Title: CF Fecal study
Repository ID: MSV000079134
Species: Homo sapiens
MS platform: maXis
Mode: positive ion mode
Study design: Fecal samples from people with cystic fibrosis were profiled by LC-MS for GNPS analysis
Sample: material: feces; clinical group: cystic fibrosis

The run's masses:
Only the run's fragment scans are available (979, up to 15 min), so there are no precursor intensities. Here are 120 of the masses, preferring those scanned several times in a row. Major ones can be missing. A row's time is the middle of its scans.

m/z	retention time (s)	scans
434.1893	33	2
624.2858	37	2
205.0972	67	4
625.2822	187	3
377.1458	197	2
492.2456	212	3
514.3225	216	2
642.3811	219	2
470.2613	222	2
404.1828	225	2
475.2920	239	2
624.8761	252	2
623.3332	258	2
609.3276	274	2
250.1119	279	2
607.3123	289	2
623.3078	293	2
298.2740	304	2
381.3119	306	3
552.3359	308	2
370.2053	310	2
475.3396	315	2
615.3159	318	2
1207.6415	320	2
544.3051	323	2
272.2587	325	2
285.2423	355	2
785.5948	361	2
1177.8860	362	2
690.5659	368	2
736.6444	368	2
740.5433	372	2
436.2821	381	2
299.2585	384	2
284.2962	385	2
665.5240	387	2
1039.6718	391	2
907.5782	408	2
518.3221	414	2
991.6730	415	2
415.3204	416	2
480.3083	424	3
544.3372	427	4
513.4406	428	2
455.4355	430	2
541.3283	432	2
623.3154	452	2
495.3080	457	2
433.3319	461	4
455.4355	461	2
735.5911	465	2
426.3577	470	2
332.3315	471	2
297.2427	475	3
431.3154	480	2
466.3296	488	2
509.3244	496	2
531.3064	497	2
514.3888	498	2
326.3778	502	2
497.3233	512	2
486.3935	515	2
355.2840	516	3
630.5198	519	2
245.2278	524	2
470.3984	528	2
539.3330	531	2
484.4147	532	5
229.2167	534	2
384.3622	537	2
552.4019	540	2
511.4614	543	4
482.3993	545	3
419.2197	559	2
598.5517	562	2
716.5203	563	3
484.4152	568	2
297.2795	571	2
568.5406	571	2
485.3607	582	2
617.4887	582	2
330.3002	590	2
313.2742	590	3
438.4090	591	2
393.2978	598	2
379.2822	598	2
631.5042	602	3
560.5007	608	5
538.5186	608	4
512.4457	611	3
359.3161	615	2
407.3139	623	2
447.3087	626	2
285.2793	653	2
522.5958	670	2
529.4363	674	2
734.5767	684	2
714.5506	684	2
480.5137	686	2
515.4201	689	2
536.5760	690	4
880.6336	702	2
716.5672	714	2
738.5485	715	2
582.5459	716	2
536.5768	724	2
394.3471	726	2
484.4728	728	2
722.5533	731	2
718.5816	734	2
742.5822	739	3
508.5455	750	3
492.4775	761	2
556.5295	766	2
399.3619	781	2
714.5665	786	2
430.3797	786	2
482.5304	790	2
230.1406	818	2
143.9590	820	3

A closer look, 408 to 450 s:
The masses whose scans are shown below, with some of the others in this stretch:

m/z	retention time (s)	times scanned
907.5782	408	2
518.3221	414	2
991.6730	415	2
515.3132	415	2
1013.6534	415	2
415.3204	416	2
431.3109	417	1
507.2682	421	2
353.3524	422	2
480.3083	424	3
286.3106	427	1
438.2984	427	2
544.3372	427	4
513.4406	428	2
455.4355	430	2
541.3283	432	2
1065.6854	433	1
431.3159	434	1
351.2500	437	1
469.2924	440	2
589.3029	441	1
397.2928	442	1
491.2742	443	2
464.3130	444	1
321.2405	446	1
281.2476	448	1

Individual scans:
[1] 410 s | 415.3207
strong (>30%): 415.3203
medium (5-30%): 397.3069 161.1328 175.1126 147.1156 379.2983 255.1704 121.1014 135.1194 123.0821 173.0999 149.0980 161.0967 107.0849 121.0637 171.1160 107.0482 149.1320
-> Composition C27H43O3+; not identified further.

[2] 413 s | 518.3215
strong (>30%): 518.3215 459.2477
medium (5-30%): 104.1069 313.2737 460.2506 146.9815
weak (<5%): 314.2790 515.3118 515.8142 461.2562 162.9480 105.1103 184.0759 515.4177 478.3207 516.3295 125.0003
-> Assigned ions: 459.2477 C21H41NaO7P+, 313.2737 C19H37O3+, 104.1069 C5H14NO+. Lipid LPC 16:0 (C24H50NO7P, [M+Na]+); chains and positions are not fixed.

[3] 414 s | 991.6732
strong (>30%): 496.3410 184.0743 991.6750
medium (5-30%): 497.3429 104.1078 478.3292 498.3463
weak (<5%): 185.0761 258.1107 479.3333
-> Comes out with scan 2, and together they fit one molecule, C24H50NO7P, as [M+Na]+ there and [2M+H]+ here. So this ion is probably C48H101N2O14P2+.

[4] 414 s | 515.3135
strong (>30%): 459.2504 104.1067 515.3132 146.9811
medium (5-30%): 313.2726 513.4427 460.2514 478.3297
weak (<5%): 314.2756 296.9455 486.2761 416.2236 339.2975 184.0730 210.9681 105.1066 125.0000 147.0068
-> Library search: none. No formula scored well. Losses from the precursor: C4H8 to 459.2504. Small ions: 104.1067 C5H14NO+. Commonly read as 104.1067 (choline), though other structures fit.

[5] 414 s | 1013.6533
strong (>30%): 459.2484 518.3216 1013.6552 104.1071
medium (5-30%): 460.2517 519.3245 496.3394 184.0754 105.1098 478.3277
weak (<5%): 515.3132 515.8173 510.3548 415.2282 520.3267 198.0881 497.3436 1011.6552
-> Elutes with scan 2, and together they fit one molecule, C24H50NO7P, as [M+Na]+ there and [2M+Na]+ here. The ion is then C48H100N2NaO14P2+.

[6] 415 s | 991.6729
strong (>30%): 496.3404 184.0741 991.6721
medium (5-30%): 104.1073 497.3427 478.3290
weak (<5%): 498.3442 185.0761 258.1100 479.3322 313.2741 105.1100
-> Appears at about the same time as scan 2, and the two masses fit one molecule, C24H50NO7P, as [M+Na]+ there and [2M+H]+ here. That would make the ion C48H101N2O14P2+.

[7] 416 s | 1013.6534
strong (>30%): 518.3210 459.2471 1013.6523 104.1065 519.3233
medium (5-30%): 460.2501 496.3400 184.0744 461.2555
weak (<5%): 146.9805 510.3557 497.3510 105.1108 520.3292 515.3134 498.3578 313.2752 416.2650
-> Comes out with scan 2, and together they fit one molecule, C24H50NO7P, as [M+Na]+ there and [2M+Na]+ here. That would make the ion C48H100N2NaO14P2+.

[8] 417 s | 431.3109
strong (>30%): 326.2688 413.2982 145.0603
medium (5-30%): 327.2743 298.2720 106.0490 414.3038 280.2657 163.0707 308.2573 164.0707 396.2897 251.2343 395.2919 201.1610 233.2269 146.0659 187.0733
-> Ion C22H43N2O6+, likely [M+H]+ of C22H42N2O6; structure open.
Possible structures for C22H42N2O6 [M+H]+ (probability): N-3-hydroxy-13-methyl-hexadecanoyl glycyl-serine, CC(C)CCCCCCCCCCCC(O)CC(=O)NCC(=O)NC(CO)C(=O)O (46%); CCCCCCCCCCCCCCC(O)CC(=O)NCC(=O)NC(CO)C(=O)O (in silico) (4%); none of these (50%)

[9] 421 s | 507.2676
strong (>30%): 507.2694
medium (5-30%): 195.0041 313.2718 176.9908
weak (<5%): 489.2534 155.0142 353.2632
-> Tentatively the lipid LPG 16:0 (C22H45O9P, [M+Na]+). This scan alone may not settle the call.

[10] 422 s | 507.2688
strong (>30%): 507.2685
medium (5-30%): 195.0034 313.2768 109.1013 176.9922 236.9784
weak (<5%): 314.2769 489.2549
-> Probably LPG 16:0, C22H45O9P, as [M+Na]+.

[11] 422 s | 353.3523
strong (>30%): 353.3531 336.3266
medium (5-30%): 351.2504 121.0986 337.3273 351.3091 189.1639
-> Fragment formulas: 336.3266 C22H42NO+, 189.1639 C14H21+. Ion C22H45N2O+, likely [M+H]+ of C22H44N2O; structure open.
Possible structures for C22H44N2O [M+H]+ (probability): 4-amino-N-[(Z)-octadec-9-enyl]butanamide, CCCCCCCCC=CCCCCCCCCNC(=O)CCCN (7%); none of these (93%)

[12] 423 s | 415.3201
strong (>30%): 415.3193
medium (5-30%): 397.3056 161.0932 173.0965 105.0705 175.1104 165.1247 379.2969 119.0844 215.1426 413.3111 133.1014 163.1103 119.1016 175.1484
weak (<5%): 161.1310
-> Ion formula probably C27H43O3+.

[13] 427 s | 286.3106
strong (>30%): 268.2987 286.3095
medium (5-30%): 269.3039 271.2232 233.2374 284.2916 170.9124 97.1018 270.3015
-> Ion C18H40NO+, likely [M+H]+ of C18H39NO; structure open. This scan alone may not settle the call.

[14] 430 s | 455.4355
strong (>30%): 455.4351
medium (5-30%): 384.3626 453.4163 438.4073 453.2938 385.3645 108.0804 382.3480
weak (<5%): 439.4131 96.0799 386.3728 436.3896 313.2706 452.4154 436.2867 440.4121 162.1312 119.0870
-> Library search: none. No formula scored well. Losses from the precursor: NH3 to 438.4073. Small ions: 108.0804 C7H10N+.

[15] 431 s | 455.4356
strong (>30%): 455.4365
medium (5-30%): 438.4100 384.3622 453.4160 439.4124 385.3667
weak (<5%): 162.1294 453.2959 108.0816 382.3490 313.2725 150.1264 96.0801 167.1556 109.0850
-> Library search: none. No formula scored well. Losses from the precursor: NH3 to 438.4100. Small ions: 108.0816 C7H10N+, 96.0801 C6H10N+.

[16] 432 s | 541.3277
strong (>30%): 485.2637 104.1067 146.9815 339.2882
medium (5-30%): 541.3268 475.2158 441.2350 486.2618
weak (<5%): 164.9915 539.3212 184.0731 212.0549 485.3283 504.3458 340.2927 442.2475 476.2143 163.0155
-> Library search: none. No formula scored well. Losses from the precursor: C4H8 to 485.2637. Small ions: 104.1067 C5H14NO+. Commonly read as 104.1067 (choline), though other structures fit.

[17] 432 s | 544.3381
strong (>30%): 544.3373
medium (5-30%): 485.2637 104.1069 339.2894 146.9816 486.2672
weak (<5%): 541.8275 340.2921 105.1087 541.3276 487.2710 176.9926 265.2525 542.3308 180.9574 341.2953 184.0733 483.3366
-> Ion C26H52NNaO7P+, likely [M+Na]+ of C26H52NO7P; structure open. Class: Glycerophospholipids.

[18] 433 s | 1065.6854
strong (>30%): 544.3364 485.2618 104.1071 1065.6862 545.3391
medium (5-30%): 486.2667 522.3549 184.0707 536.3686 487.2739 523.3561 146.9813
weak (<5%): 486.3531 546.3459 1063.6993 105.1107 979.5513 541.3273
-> Fragment formulas: 146.9813 C2H5NaO4P+, 104.1071 C5H14NO+. Composition C52H104N2NaO14P2+; not identified further. Class: Glycerophospholipids.

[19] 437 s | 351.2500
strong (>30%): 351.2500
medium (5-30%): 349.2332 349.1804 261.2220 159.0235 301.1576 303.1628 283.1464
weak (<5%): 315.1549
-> Ion formula probably C19H36NaO4+. Another ion of the same compound would help confirm this.

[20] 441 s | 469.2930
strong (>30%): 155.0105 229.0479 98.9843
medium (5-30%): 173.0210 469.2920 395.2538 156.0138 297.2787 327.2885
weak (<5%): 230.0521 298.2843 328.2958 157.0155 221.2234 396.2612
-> Peaks explained: 395.2538 C19H40O6P+, 173.0210 C3H10O6P+, 155.0105 C3H8O5P+, 98.9843 H4O4P+. Lipid LPG O-16:1 (C22H45O8P, [M+H]+); chains and positions are not fixed.

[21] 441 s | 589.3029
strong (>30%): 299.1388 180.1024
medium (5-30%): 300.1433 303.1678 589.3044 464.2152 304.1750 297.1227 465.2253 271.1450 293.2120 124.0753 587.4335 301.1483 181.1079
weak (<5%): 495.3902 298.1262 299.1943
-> [M+H]+ of C33H40N4O6; a weak lead is C=CC1=C(C)C(Cc2[nH]c(Cc3[nH]c(C=C4NC(=O)C(C)=C4CC)c(C)c3CCC(=O)O)c(CCC(=O)O)c2C)NC1=O or something close to it.

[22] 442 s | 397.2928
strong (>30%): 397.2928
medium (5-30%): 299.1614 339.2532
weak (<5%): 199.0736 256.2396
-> Composition C21H42NaO5+; not identified further. Another ion of the same compound would help confirm this.

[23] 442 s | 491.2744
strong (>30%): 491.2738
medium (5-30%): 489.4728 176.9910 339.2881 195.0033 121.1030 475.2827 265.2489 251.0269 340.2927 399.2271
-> Appears at about the same time as scan 20, and together they fit one molecule, C22H45O8P, as [M+H]+ there and [M+Na]+ here. So this ion is probably C22H45NaO8P+.

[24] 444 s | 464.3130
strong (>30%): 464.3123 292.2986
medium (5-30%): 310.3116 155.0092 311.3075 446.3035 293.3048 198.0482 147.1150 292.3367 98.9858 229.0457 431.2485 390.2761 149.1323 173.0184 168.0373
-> Tentatively the lipid LPE O-18:2 (C23H46NO6P, [M+H]+). This scan alone may not settle the call.

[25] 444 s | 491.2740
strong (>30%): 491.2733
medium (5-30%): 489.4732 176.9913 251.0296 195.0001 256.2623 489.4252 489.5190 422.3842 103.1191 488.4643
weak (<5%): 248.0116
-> Appears at about the same time as scan 20, and together they fit one molecule, C22H45O8P, as [M+H]+ there and [M+Na]+ here. So this ion is probably C22H45NaO8P+.

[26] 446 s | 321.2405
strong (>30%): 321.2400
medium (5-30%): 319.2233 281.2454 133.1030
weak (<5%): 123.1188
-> Ion formula probably C18H34NaO3+. This scan alone may not settle the call.

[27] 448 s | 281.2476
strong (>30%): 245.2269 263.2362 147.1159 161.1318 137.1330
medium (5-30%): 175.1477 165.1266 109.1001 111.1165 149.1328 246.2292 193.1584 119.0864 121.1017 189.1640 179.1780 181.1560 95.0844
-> Fragments: 263.2362 C18H31O+, 245.2269 C18H29+. Ion C18H33O2+, likely [M+H]+ of C18H32O2; structure open.

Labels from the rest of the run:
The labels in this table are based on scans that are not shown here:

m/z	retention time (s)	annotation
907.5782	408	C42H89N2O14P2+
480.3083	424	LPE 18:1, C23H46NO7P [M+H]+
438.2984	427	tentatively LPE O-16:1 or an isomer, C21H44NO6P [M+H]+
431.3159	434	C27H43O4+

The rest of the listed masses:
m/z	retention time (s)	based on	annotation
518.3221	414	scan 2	LPC 16:0, C24H50NO7P [M+Na]+
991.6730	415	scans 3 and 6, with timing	probably [2M+H]+ of the molecule that gives 518.3221 (LPC 16:0)
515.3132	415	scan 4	unlabelled
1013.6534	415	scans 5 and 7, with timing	probably [2M+Na]+ of the molecule that gives 518.3221 (LPC 16:0)
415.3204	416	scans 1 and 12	probably C27H43O3+
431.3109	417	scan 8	probably C22H42N2O6 [M+H]+
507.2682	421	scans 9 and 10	likely LPG 16:0, C22H45O9P [M+Na]+
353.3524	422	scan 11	probably C22H44N2O [M+H]+
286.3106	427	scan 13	probably C18H39NO [M+H]+
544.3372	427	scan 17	probably C26H52NO7P [M+Na]+
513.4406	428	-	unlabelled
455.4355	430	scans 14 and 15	unlabelled
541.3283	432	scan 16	unlabelled
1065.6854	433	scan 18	C52H104N2NaO14P2+
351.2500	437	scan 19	tentatively C19H36NaO4+
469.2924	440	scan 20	LPG O-16:1, C22H45O8P [M+H]+
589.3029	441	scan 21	tentatively C=CC1=C(C)C(Cc2[nH]c(Cc3[nH]c(C=C4NC(=O)C(C)=C4CC)c(C)c3CCC(=O)O)c(CCC(=O)O)c2C)NC1=O or an isomer, C33H40N4O6 [M+H]+
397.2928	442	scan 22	probably C21H42NaO5+
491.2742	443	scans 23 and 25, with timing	probably [M+Na]+ of the molecule that gives 469.2924 (LPG O-16:1)
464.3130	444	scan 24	tentatively LPE O-18:2, C23H46NO6P [M+H]+
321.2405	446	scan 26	tentatively C18H34NaO3+
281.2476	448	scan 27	probably C18H32O2 [M+H]+

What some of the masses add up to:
- At 414 s, 3 masses probably come from one molecule, LPC 16:0 (C24H50NO7P): 518.3221 [M+Na]+, 991.6730 [2M+H]+ and 1013.6534 [2M+Na]+.
- At 440 s, 2 masses probably come from one molecule, LPG O-16:1 (C22H45O8P): 469.2924 [M+H]+ and 491.2742 [M+Na]+.